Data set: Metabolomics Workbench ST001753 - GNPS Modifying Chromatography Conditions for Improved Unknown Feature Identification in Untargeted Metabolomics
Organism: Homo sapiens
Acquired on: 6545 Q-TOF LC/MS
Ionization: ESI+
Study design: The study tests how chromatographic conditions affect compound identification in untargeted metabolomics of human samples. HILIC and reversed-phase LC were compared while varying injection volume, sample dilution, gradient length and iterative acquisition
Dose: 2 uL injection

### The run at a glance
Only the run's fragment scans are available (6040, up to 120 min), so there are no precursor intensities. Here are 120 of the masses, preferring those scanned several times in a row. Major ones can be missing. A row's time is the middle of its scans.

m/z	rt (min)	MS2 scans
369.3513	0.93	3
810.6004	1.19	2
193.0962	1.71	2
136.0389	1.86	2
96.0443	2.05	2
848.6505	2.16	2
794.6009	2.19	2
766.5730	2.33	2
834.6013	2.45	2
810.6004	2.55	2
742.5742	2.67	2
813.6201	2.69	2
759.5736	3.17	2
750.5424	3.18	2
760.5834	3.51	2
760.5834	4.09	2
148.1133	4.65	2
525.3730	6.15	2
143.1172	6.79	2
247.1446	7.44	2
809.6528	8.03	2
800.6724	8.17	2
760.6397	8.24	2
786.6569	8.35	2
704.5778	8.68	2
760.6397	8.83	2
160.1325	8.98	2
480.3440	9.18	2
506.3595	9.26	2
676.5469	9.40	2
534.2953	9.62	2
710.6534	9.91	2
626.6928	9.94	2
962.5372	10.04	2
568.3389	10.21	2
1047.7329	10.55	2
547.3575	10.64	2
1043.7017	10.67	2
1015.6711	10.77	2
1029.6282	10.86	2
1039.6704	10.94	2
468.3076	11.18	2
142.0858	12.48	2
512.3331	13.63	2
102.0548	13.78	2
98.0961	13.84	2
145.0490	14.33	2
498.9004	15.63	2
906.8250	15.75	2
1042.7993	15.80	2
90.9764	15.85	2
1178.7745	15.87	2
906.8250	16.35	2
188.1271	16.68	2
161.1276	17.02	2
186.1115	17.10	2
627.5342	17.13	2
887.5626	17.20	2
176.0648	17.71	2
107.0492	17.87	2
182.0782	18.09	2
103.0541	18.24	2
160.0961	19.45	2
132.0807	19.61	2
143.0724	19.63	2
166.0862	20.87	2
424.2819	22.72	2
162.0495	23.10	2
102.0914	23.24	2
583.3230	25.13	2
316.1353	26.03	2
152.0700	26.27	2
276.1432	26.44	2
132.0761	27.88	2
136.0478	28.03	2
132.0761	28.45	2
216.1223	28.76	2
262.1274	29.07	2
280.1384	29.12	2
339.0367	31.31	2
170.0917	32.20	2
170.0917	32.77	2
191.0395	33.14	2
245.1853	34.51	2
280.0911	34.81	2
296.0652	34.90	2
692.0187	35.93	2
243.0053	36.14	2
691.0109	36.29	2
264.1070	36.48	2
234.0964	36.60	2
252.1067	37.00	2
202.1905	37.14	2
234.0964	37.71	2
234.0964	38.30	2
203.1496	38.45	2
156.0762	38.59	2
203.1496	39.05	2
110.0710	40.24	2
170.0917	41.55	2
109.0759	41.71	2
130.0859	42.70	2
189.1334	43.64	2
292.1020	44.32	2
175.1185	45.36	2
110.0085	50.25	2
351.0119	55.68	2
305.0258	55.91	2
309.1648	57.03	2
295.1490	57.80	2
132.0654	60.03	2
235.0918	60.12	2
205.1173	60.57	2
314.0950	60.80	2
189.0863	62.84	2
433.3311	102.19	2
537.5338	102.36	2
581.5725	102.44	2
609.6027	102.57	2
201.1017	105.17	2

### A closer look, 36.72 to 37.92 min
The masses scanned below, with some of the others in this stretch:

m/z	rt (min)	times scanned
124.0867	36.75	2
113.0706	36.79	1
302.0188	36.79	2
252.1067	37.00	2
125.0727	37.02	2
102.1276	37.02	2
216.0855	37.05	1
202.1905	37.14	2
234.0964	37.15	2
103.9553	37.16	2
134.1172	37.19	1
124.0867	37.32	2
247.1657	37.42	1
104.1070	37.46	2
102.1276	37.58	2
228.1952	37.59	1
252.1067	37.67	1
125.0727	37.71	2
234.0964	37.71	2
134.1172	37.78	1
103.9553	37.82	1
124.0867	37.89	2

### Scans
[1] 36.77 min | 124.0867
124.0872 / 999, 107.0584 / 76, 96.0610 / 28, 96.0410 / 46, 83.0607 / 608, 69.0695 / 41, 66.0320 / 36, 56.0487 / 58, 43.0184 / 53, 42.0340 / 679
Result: Ion formula C6H10N3+; adduct and structure open.
Assigned peaks:
42.0340 C2H4N+
56.0487 C3H6N+
69.0695 C5H9+
83.0607 C4H7N2+
124.0872 C6H10N3+ (precursor)

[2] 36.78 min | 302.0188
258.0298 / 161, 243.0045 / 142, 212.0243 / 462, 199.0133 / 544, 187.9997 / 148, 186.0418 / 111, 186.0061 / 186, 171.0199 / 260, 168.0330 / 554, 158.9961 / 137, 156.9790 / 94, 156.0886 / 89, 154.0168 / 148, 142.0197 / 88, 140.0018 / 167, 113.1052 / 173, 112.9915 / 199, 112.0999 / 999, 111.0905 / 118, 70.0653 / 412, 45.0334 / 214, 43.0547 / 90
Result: Precursor loses CO2 to 258.0298. Low-mass fragments fit 70.0653 C4H8N+, 45.0334 C2H5O+, 43.0547 C3H7+.

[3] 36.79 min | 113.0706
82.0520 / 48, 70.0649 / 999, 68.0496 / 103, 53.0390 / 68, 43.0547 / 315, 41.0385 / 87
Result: C5H9N2O+; most likely C5H8N2O as [M+H]+. No structure assigned.
Assigned peaks:
41.0385 C3H5+
43.0547 C3H7+
53.0390 C4H5+
68.0496 C4H6N+
70.0649 C4H8N+

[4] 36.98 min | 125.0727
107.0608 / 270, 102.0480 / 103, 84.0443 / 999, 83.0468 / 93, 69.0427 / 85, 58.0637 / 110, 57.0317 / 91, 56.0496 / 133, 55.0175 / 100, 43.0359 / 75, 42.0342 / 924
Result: Ion formula C6H9N2O+; adduct and structure open.
Assigned peaks:
42.0342 C2H4N+
55.0175 C3H3O+
56.0496 C3H6N+
84.0443 C4H6NO+
107.0608 C6H7N2+

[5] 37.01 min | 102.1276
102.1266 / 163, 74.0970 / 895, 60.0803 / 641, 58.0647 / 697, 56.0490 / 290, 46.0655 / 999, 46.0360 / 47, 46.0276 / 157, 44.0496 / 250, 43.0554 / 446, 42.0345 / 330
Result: Ion formula C6H16N+; adduct and structure open. Class: Organonitrogen compounds. A better scan would help confirm this.
Assigned peaks:
44.0496 C2H6N+
46.0655 C2H8N+
58.0647 C3H8N+
60.0803 C3H10N+
74.0970 C4H12N+
102.1266 C6H16N+ (precursor)

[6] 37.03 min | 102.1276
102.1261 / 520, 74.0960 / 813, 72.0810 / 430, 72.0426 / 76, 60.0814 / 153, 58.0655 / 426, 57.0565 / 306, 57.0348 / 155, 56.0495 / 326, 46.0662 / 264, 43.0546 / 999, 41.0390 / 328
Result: Ion formula C6H16N+; adduct and structure open. Class: Organonitrogen compounds.
Assigned peaks:
41.0390 C3H5+
43.0546 C3H7+
58.0655 C3H8N+
60.0814 C3H10N+
72.0810 C4H10N+
74.0960 C4H12N+

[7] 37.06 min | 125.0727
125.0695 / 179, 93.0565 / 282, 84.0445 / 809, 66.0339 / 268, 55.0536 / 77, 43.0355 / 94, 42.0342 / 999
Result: Ion formula C6H9N2O+; adduct and structure open.
Assigned peaks:
42.0342 C2H4N+
55.0536 C4H7+
66.0339 C4H4N+
84.0445 C4H6NO+
125.0695 C6H9N2O+ (precursor)

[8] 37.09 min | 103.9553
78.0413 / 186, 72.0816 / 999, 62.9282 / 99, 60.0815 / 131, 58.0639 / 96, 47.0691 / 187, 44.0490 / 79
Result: No annotation.

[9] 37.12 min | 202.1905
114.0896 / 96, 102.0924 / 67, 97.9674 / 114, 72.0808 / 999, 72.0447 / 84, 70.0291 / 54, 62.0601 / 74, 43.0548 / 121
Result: Best ion formula, uncertain: C10H24N3O+. A better scan would help confirm this.
Ranked candidates for C10H23N3O [M+H]+:
CCC(=O)NCCCCNCCCN (in silico), p=0.08
N-[4-(4-aminobutylamino)butyl]acetamide, CC(=O)NCCCCNCCCCN, p=0.05
none of these, p=0.87
Assigned peaks:
43.0548 C3H7+
62.0601 C2H8NO+
70.0291 C3H4NO+
72.0447 C3H6NO+
72.0808 C4H10N+

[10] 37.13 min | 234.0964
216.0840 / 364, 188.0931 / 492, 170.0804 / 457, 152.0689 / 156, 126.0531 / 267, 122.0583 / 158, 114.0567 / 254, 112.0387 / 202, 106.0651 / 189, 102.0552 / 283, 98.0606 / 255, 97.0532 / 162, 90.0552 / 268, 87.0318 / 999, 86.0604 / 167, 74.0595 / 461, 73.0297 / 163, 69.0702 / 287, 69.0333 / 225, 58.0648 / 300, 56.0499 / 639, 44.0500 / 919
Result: Ion formula C9H16NO6+; adduct and structure open. Class: Carboxylic acids and derivatives.
Assigned peaks:
44.0500 C2H6N+
56.0499 C3H6N+
58.0648 C3H8N+
69.0333 C4H5O+
69.0702 C5H9+
74.0595 C3H8NO+
86.0604 C4H8NO+
90.0552 C3H8NO2+
98.0606 C5H8NO+
102.0552 C4H8NO2+
106.0651 C7H8N+
112.0387 C5H6NO2+
170.0804 C8H12NO3+

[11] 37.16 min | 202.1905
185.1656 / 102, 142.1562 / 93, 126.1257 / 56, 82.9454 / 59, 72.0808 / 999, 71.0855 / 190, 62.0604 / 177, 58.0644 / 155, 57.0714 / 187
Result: C10H24N3O+; most likely C10H23N3O as [M+H]+. No structure assigned.
Ranked candidates for C10H23N3O [M+H]+:
CCC(=O)NCCCCNCCCN (in silico), p=0.12
N-[4-(4-aminobutylamino)butyl]acetamide, CC(=O)NCCCCNCCCCN, p=0.07
none of these, p=0.81
Assigned peaks:
58.0644 C3H8N+
62.0604 C2H8NO+
71.0855 C5H11+
72.0808 C4H10N+
185.1656 C10H21N2O+

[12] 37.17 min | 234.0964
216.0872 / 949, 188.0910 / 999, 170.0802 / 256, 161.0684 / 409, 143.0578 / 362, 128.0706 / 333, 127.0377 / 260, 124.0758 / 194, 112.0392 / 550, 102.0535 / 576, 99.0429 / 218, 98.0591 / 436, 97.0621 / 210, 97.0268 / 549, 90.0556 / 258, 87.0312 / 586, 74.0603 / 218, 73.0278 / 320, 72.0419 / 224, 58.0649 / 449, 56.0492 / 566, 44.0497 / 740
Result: Ion formula C9H16NO6+; adduct and structure open. Class: Carboxylic acids and derivatives.
Assigned peaks:
44.0497 C2H6N+
56.0492 C3H6N+
58.0649 C3H8N+
73.0278 C3H5O2+
74.0603 C3H8NO+
90.0556 C3H8NO2+
98.0591 C5H8NO+
99.0429 C5H7O2+
112.0392 C5H6NO2+
124.0758 C7H10NO+
127.0377 C6H7O3+
128.0706 C6H10NO2+
170.0802 C8H12NO3+
188.0910 C8H14NO4+
216.0872 C9H14NO5+

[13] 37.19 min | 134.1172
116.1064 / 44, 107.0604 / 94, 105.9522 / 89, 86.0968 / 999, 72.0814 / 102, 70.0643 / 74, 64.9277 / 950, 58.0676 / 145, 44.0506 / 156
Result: Best ion formula, uncertain: C6H16NO2+. The call may need more than this one scan.

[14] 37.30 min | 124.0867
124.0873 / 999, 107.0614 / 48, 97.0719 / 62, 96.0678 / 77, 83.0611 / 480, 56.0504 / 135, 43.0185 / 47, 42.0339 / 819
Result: Ion formula C6H10N3+; adduct and structure open.
Assigned peaks:
42.0339 C2H4N+
56.0504 C3H6N+
83.0611 C4H7N2+
124.0873 C6H10N3+ (precursor)

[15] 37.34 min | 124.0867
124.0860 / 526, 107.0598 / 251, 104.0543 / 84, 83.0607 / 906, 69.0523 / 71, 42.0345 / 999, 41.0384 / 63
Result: Ion formula C6H10N3+; adduct and structure open.
Assigned peaks:
41.0384 C3H5+
42.0345 C2H4N+
83.0607 C4H7N2+
107.0598 C6H7N2+
124.0860 C6H10N3+ (precursor)

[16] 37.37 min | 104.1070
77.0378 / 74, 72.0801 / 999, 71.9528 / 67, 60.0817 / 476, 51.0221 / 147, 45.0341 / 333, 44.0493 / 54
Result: Ion formula C5H14NO+; adduct and structure open.
Assigned peaks:
44.0493 C2H6N+
45.0341 C2H5O+
60.0817 C3H10N+
72.0801 C4H10N+

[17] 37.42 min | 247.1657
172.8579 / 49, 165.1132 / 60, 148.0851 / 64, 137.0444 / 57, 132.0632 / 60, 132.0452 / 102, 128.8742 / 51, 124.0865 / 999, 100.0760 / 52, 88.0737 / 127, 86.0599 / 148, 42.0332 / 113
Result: Best ion formula, uncertain: C12H19N6+. This ion alone may not settle the call.
Assigned peaks:
42.0332 C2H4N+
124.0865 C6H10N3+
165.1132 C8H13N4+

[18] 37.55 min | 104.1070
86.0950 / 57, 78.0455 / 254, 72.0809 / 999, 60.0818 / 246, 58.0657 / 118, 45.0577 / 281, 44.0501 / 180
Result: Ion formula C5H14NO+; adduct and structure open.
Assigned peaks:
44.0501 C2H6N+
58.0657 C3H8N+
72.0809 C4H10N+

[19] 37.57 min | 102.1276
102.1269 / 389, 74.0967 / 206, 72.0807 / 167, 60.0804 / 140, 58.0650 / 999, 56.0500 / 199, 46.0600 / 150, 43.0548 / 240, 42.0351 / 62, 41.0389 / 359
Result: C6H16N+; most likely C6H15N as [M+H]+. No structure assigned. Class: Organonitrogen compounds.
Ranked candidates for C6H15N [M+H]+:
hexylamine, CCCCCCN, p=0.15
Dipropylamine, CCCNCCC, p=0.04
none of these, p=0.81
Assigned peaks:
41.0389 C3H5+
43.0548 C3H7+
58.0650 C3H8N+
60.0804 C3H10N+
72.0807 C4H10N+
74.0967 C4H12N+
102.1269 C6H16N+ (precursor)

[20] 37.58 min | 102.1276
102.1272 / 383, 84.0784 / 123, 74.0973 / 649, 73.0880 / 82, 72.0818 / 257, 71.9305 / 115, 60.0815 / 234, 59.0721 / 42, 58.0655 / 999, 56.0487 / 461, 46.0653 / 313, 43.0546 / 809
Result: Ion formula C6H16N+; adduct and structure open. Class: Organonitrogen compounds.
Assigned peaks:
43.0546 C3H7+
46.0653 C2H8N+
58.0655 C3H8N+
60.0815 C3H10N+
74.0973 C4H12N+
102.1272 C6H16N+ (precursor)

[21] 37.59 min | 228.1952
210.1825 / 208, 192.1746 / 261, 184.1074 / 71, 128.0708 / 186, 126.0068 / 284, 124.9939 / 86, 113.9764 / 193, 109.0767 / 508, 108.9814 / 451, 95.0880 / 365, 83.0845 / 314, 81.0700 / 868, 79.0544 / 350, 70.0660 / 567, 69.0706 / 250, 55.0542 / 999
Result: C13H26NO2+; most likely C13H25NO2 as [M+H]+. No structure assigned.
Ranked candidates for C13H22O2 [M+NH4]+:
Neryl propionate, CCC(=O)OCC=C(C)CCC=C(C)C, p=0.16
[(2Z)-3,7-dimethylocta-2,7-dienyl] propanoate, C=C(C)CCCC(C)=CCOC(=O)CC, p=0.04
none of these, p=0.80
Assigned peaks:
55.0542 C4H7+
69.0706 C5H9+
70.0660 C4H8N+
79.0544 C6H7+
81.0700 C6H9+
83.0845 C6H11+
128.0708 C6H10NO2+
192.1746 C13H22N+

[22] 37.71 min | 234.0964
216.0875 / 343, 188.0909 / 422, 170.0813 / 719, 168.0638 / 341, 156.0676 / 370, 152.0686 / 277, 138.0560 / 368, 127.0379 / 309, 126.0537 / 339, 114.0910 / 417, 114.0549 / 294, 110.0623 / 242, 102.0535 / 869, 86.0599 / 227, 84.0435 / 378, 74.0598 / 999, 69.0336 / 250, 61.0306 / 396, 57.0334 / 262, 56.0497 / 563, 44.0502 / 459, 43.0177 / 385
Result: Ion formula C9H16NO6+; adduct and structure open.
Assigned peaks:
43.0177 C2H3O+
44.0502 C2H6N+
56.0497 C3H6N+
57.0334 C3H5O+
69.0336 C4H5O+
74.0598 C3H8NO+
84.0435 C4H6NO+
86.0599 C4H8NO+
114.0549 C5H8NO2+
114.0910 C6H12NO+
126.0537 C6H8NO2+
127.0379 C6H7O3+
170.0813 C8H12NO3+
188.0909 C8H14NO4+
216.0875 C9H14NO5+

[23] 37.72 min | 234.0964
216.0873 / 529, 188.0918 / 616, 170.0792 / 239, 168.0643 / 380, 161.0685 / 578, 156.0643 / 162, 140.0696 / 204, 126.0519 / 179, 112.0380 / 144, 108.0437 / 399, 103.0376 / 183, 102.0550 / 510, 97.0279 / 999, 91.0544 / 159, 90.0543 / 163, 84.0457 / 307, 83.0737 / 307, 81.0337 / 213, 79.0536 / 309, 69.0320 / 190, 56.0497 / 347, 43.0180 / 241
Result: Ion formula C9H16NO6+; adduct and structure open.
Assigned peaks:
43.0180 C2H3O+
56.0497 C3H6N+
79.0536 C6H7+
81.0337 C5H5O+
90.0543 C3H8NO2+
91.0544 C7H7+
97.0279 C5H5O2+
102.0550 C4H8NO2+
108.0437 C6H6NO+
140.0696 C7H10NO2+
156.0643 C7H10NO3+
168.0643 C8H10NO3+
188.0918 C8H14NO4+
216.0873 C9H14NO5+

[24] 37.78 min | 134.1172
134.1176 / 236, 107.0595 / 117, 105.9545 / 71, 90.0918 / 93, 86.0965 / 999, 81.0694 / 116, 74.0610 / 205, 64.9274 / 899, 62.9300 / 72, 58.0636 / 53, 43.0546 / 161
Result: C6H16NO2+; most likely C6H15NO2 as [M+H]+. No structure assigned.
Assigned peaks:
43.0546 C3H7+
74.0610 C3H8NO+
81.0694 C6H9+
86.0965 C5H12N+
90.0918 C4H12NO+
134.1176 C6H16NO2+ (precursor)

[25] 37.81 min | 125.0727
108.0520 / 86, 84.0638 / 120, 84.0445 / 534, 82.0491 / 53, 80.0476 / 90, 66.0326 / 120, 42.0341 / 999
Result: Ion formula C6H9N2O+; adduct and structure open.
Assigned peaks:
42.0341 C2H4N+
84.0445 C4H6NO+

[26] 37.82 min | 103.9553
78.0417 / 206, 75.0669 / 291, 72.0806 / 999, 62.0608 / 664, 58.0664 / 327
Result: Unassigned.

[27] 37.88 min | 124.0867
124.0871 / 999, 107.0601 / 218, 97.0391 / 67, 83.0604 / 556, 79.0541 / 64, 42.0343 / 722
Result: Ion formula C6H10N3+; adduct and structure open.
Assigned peaks:
42.0343 C2H4N+
83.0604 C4H7N2+
107.0601 C6H7N2+
124.0871 C6H10N3+ (precursor)

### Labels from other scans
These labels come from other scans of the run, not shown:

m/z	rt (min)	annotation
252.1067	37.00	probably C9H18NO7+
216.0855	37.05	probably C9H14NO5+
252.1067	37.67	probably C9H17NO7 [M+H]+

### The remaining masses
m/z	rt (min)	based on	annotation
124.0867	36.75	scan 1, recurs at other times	C6H10N3+ (perhaps background, or a peak's tail)
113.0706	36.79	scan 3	probably C5H8N2O [M+H]+
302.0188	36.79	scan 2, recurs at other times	unassigned (perhaps background, or a peak's tail)
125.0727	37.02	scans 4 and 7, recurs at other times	C6H9N2O+ (perhaps background, or a peak's tail)
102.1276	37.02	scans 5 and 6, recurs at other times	probably C6H16N+ (perhaps background, or a peak's tail)
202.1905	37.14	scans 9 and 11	probably C10H23N3O [M+H]+
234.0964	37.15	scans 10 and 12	C9H16NO6+
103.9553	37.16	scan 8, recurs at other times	unassigned (perhaps background, or a peak's tail)
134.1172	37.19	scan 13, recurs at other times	tentatively C6H16NO2+ (perhaps background, or a peak's tail)
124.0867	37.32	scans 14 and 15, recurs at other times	C6H10N3+ (perhaps background, or a peak's tail)
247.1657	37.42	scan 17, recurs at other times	tentatively C12H19N6+ (perhaps background, or a peak's tail)
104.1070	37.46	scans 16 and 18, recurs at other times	C5H14NO+ (perhaps background, or a peak's tail)
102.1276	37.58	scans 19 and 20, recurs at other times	probably C6H15N [M+H]+ (perhaps background, or a peak's tail)
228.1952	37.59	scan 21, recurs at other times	probably C13H25NO2 [M+H]+ (perhaps background, or a peak's tail)
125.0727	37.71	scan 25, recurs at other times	C6H9N2O+ (perhaps background, or a peak's tail)
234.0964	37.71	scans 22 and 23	C9H16NO6+
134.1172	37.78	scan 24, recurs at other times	probably C6H15NO2 [M+H]+ (perhaps background, or a peak's tail)
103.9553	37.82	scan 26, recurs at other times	unassigned (perhaps background, or a peak's tail)
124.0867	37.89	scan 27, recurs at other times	C6H10N3+ (perhaps background, or a peak's tail)